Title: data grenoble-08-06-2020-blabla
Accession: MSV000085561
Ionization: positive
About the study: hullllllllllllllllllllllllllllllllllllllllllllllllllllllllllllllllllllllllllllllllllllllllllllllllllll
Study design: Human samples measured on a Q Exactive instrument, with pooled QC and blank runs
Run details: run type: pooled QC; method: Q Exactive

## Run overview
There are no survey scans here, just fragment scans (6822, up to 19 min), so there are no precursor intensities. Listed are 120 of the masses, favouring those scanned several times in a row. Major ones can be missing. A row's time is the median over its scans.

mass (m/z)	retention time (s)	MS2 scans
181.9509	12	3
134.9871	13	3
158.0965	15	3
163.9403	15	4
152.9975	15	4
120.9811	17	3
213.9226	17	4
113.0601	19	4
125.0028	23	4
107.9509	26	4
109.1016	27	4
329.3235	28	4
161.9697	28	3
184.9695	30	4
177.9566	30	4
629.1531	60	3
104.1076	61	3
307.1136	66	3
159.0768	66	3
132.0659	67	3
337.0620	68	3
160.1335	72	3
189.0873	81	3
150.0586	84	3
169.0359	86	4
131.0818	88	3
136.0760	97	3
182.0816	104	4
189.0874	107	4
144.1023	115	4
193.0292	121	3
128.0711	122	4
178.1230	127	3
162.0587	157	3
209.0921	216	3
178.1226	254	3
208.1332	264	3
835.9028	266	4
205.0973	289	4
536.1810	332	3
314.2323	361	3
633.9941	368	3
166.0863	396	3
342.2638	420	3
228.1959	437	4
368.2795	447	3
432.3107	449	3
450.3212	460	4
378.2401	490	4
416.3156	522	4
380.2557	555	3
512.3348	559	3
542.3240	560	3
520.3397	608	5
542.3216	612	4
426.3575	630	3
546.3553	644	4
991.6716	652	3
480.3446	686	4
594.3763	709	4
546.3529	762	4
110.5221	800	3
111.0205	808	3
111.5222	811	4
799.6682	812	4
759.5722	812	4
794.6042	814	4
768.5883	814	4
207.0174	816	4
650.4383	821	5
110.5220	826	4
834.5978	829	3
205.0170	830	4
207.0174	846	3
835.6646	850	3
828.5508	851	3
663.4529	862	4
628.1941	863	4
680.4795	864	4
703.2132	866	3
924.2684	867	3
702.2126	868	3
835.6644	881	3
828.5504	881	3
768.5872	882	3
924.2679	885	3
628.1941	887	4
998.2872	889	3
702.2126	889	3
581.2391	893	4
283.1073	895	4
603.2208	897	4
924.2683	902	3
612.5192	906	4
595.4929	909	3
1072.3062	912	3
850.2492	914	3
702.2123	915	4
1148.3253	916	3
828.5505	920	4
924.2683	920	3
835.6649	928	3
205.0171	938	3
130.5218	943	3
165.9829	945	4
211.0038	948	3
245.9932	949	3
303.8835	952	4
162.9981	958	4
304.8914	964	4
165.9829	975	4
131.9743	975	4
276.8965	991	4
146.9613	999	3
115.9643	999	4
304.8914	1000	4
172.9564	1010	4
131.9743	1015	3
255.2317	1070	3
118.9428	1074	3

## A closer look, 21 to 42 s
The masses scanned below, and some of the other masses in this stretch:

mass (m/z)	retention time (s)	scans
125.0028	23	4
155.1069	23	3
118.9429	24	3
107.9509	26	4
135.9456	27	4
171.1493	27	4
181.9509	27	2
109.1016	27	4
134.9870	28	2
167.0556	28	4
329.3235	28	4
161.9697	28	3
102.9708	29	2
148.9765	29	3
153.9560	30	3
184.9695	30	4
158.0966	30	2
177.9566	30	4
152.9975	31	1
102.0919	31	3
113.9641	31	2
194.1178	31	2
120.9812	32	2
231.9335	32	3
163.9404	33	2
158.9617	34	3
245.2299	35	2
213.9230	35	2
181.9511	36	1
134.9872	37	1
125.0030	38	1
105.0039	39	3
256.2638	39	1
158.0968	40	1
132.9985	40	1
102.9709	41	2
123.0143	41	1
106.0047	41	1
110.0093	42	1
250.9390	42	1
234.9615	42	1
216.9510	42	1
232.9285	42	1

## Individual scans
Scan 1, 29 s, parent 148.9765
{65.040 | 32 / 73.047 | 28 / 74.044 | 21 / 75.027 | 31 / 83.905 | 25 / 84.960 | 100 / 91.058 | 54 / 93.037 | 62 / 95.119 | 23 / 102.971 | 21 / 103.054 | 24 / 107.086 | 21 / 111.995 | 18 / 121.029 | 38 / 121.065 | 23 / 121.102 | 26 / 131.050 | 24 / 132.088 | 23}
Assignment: Mass differences fit CH2O2 to 102.971, CH2O2 + H2O to 84.960.

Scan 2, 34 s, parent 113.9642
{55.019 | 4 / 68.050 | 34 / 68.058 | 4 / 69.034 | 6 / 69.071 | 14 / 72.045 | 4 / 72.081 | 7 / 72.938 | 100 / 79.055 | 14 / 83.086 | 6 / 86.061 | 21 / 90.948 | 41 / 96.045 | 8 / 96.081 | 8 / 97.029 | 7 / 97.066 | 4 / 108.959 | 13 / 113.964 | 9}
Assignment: Likely iron adduct ion: FeC2H4NO+. (p = 0.97)

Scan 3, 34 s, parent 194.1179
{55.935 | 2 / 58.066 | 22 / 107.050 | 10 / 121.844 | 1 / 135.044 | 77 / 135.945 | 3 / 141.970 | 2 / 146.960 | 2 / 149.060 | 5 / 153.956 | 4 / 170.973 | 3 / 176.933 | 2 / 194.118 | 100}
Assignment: Tentatively (4-carboxyphenyl)methyl-trimethylazanium, C[N+](C)(C)Cc1ccc(C(=O)O)cc1 (C11H16NO2, [M]+). (p = 0.56).
Peak formulas, by exact mass:
194.118: C11H16NO2+ (precursor)
149.060: C9H9O2+ (loss of C2H7N)
135.044: C8H7O2+ (loss of C3H9N)
107.050: C7H7O+ (loss of C4H9NO)
58.066: C3H8N+
Possible structures for C11H16NO2 [M]+ (probability):
0.56 (4-carboxyphenyl)methyl-trimethylazanium, C[N+](C)(C)Cc1ccc(C(=O)O)cc1
0.06 (3-carboxyphenyl)methyl-trimethylazanium, C[N+](C)(C)Cc1cccc(C(=O)O)c1
0.38 none of these

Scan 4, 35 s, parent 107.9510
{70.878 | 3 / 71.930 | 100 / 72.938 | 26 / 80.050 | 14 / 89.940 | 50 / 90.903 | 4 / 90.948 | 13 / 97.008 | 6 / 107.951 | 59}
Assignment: Reads as inorganic or metal-containing ion. (p = 0.80)

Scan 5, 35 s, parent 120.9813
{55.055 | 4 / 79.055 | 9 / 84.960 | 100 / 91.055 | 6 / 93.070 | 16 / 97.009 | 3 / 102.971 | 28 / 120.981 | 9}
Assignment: Reads as inorganic or metal-containing ion. (p = 0.80)

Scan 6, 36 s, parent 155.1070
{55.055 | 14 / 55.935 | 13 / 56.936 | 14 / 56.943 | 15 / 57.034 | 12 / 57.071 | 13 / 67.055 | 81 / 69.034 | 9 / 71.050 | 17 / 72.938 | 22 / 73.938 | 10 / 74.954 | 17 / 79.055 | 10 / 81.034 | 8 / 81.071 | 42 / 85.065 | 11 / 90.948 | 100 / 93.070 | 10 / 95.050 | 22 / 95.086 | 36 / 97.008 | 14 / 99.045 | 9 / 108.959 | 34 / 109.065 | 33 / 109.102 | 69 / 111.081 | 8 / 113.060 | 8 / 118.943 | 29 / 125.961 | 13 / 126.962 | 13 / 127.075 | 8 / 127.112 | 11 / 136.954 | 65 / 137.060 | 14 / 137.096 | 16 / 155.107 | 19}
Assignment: Likely formula C9H14O2 ([M+H]+, ion C9H15O2+). (p = 0.84).
Peak formulas, by exact mass:
155.107: C9H15O2+ (precursor)
137.096: C9H13O+ (loss of H2O)
127.112: C8H15O+ (loss of CO)
127.075: C7H11O2+ (loss of C2H4)
113.060: C6H9O2+ (loss of C3H6)
111.081: C7H11O+ (loss of C2H4O)
109.102: C8H13+ (loss of CH2O2)
109.065: C7H9O+ (loss of C2H6O)
99.045: C5H7O2+ (loss of C4H8)
95.086: C7H11+ (loss of C2H4O2)
95.050: C6H7O+ (loss of C3H8O)
93.070: C7H9+ (loss of C2H6O2)
85.065: C5H9O+ (loss of C4H6O)
81.071: C6H9+ (loss of C3H6O2)
81.034: C5H5O+ (loss of C4H10O)
79.055: C6H7+ (loss of C3H8O2)
71.050: C4H7O+ (loss of C5H8O)
69.034: C4H5O+ (loss of C5H10O)
67.055: C5H7+ (loss of C4H8O2)
57.071: C4H9+ (loss of C5H6O2)
57.034: C3H5O+ (loss of C6H10O)
55.055: C4H7+

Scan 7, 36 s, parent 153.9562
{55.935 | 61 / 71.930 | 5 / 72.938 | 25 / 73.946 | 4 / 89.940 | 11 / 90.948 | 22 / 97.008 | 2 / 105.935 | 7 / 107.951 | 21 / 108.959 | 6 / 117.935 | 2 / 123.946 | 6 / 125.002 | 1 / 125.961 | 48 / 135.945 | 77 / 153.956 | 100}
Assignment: Reads as inorganic or metal-containing ion. (p = 0.80)

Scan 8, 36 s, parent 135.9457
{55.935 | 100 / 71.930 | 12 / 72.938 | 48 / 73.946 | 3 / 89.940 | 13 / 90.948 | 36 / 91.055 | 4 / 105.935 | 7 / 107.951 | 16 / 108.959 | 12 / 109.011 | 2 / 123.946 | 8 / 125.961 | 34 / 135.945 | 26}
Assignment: Reads as inorganic or metal-containing ion. (p = 0.80)

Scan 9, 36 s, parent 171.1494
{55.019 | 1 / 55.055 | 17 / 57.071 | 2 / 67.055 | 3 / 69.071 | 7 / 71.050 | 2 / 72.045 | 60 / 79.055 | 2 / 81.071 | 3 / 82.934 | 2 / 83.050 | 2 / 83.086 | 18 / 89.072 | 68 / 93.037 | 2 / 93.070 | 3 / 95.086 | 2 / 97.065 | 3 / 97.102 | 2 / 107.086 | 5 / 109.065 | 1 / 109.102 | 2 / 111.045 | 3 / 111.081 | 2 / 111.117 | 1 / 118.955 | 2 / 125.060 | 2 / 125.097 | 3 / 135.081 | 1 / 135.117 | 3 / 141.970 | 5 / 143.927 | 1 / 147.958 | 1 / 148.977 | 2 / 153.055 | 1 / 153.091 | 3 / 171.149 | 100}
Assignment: Likely formula C9H18N2O ([M+H]+, ion C9H19N2O+). (p = 0.89).
Peak formulas, by exact mass:
171.149: C9H19N2O+ (precursor)
125.097: C8H13O+ (loss of CH6N2)
107.086: C8H11+
93.070: C7H9+
89.072: C3H9N2O+ (loss of C6H10)
83.086: C6H11+ (loss of C3H8N2O)
81.071: C6H9+ (loss of C3H10N2O)
72.045: C3H6NO+ (loss of C6H13N)
69.071: C5H9+
55.055: C4H7+
Possible structures for C9H18N2O [M+H]+ (probability):
0.48 3-Cyclohexyl-1,1-dimethylurea, CN(C)C(=O)NC1CCCCC1
0.52 none of these

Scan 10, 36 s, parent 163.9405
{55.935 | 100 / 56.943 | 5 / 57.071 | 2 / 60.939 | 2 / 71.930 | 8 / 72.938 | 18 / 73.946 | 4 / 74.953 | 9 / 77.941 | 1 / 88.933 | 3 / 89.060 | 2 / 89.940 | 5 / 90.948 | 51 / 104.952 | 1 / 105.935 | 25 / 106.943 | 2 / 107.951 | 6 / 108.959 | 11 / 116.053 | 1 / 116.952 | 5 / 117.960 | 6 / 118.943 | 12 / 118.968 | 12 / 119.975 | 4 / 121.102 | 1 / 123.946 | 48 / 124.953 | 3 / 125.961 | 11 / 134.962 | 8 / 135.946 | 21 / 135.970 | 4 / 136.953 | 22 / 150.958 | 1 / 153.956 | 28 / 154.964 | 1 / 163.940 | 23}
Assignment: Reads as inorganic or metal-containing ion. (p = 0.80)

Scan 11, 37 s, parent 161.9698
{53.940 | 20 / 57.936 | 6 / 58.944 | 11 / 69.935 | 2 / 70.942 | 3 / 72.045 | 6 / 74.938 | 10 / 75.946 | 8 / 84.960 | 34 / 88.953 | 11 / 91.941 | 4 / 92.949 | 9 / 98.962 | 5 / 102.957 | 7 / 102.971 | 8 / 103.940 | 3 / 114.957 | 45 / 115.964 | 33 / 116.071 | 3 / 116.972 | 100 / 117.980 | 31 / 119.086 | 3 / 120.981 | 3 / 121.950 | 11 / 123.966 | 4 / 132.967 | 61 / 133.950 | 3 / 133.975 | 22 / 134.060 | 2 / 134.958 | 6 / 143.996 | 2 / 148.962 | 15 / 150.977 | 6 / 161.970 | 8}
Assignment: Reads as inorganic or metal-containing ion. (p = 0.80)

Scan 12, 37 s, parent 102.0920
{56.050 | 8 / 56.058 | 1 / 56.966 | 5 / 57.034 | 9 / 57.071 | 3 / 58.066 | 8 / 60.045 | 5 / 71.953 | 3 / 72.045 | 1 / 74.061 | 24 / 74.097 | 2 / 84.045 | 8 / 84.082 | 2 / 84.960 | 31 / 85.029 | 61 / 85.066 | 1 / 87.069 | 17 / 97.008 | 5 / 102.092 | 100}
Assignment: Tentative composition C5H12NO+.

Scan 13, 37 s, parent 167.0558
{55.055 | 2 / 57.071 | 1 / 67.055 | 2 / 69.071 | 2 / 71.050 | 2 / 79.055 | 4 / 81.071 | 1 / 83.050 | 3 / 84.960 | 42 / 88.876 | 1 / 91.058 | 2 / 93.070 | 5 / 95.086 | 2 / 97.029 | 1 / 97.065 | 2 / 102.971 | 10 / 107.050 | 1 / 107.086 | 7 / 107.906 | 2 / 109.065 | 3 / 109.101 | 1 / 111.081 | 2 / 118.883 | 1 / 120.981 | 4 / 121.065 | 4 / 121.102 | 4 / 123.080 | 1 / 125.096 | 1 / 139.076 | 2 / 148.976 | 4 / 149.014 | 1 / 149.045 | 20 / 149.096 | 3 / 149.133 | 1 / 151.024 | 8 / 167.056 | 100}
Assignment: Tentative composition C6H7N4O2+. The call may need more than this one scan.

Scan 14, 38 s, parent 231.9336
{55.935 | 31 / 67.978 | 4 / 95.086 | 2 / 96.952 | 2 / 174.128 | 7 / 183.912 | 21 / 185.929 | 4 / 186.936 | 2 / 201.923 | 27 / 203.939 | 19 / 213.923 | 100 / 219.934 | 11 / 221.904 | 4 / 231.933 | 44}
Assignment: Reads as inorganic or metal-containing ion. (p = 0.80)

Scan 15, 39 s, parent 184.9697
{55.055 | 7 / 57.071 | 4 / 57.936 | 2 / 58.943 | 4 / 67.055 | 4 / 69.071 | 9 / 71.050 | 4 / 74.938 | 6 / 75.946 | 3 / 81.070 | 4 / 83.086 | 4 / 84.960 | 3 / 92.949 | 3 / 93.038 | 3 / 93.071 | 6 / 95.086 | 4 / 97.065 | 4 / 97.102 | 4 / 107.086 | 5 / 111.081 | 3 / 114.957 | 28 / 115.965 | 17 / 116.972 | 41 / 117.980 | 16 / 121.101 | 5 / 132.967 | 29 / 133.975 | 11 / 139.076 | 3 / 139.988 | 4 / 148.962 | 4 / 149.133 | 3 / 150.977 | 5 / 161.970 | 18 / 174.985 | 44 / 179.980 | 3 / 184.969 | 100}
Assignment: Reads as inorganic or metal-containing ion. (p = 0.80)

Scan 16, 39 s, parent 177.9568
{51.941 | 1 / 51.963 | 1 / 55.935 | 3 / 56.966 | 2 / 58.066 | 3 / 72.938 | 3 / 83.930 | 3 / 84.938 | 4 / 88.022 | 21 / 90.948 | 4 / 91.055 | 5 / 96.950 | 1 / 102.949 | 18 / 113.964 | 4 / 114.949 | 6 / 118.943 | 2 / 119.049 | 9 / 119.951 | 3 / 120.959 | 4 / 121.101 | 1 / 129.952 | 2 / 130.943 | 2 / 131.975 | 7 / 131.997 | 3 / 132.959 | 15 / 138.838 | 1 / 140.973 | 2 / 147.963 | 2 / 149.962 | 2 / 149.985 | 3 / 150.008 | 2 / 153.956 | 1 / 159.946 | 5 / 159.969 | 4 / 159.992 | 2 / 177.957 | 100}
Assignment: Reads as inorganic or metal-containing ion. (p = 0.80)

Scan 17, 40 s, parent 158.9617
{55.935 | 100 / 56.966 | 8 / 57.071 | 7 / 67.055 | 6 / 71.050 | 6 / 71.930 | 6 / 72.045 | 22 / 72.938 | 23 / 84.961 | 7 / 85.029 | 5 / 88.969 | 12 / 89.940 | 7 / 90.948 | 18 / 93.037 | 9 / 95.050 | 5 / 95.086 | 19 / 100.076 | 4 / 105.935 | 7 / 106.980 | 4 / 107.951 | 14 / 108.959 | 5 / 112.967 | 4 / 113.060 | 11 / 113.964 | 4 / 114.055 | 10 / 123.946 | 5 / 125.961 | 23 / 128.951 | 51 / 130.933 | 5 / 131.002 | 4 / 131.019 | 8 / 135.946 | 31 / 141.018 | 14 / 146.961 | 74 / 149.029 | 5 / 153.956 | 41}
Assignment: Reads as salt cluster ion. (p = 0.97)

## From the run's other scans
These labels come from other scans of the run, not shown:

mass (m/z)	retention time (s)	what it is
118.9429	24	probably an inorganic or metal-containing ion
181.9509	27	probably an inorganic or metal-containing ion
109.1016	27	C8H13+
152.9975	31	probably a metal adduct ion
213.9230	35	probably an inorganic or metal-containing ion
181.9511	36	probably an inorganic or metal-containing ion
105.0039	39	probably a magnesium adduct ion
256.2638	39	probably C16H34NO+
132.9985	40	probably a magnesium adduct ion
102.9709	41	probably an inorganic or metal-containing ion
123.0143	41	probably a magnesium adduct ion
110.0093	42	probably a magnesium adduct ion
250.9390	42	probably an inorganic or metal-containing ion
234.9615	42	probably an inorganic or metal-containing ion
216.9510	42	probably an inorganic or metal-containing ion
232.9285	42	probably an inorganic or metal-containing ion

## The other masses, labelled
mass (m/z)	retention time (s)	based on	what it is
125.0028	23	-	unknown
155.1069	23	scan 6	probably C9H14O2 [M+H]+
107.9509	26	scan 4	probably an inorganic or metal-containing ion
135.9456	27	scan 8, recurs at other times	probably an inorganic or metal-containing ion (perhaps background, or a peak's tail)
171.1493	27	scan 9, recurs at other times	probably C9H18N2O [M+H]+ (perhaps background, or a peak's tail)
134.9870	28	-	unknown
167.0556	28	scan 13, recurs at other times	tentatively C6H7N4O2+ (perhaps background, or a peak's tail)
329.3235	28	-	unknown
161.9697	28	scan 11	probably an inorganic or metal-containing ion
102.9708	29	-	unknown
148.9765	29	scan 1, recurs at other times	unknown (perhaps background, or a peak's tail)
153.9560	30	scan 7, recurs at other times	probably an inorganic or metal-containing ion (perhaps background, or a peak's tail)
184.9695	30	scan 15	probably an inorganic or metal-containing ion
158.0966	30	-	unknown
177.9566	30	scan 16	probably an inorganic or metal-containing ion
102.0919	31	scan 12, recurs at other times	tentatively C5H12NO+ (perhaps background, or a peak's tail)
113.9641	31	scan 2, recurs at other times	probably an iron adduct ion (perhaps background, or a peak's tail)
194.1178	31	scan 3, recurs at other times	tentatively (4-carboxyphenyl)methyl-trimethylazanium, C11H16NO2 [M]+, usually a lab contaminant (perhaps background, or a peak's tail)
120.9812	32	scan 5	probably an inorganic or metal-containing ion
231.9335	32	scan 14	probably an inorganic or metal-containing ion
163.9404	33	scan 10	probably an inorganic or metal-containing ion
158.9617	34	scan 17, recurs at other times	probably a salt cluster ion (perhaps background, or a peak's tail)
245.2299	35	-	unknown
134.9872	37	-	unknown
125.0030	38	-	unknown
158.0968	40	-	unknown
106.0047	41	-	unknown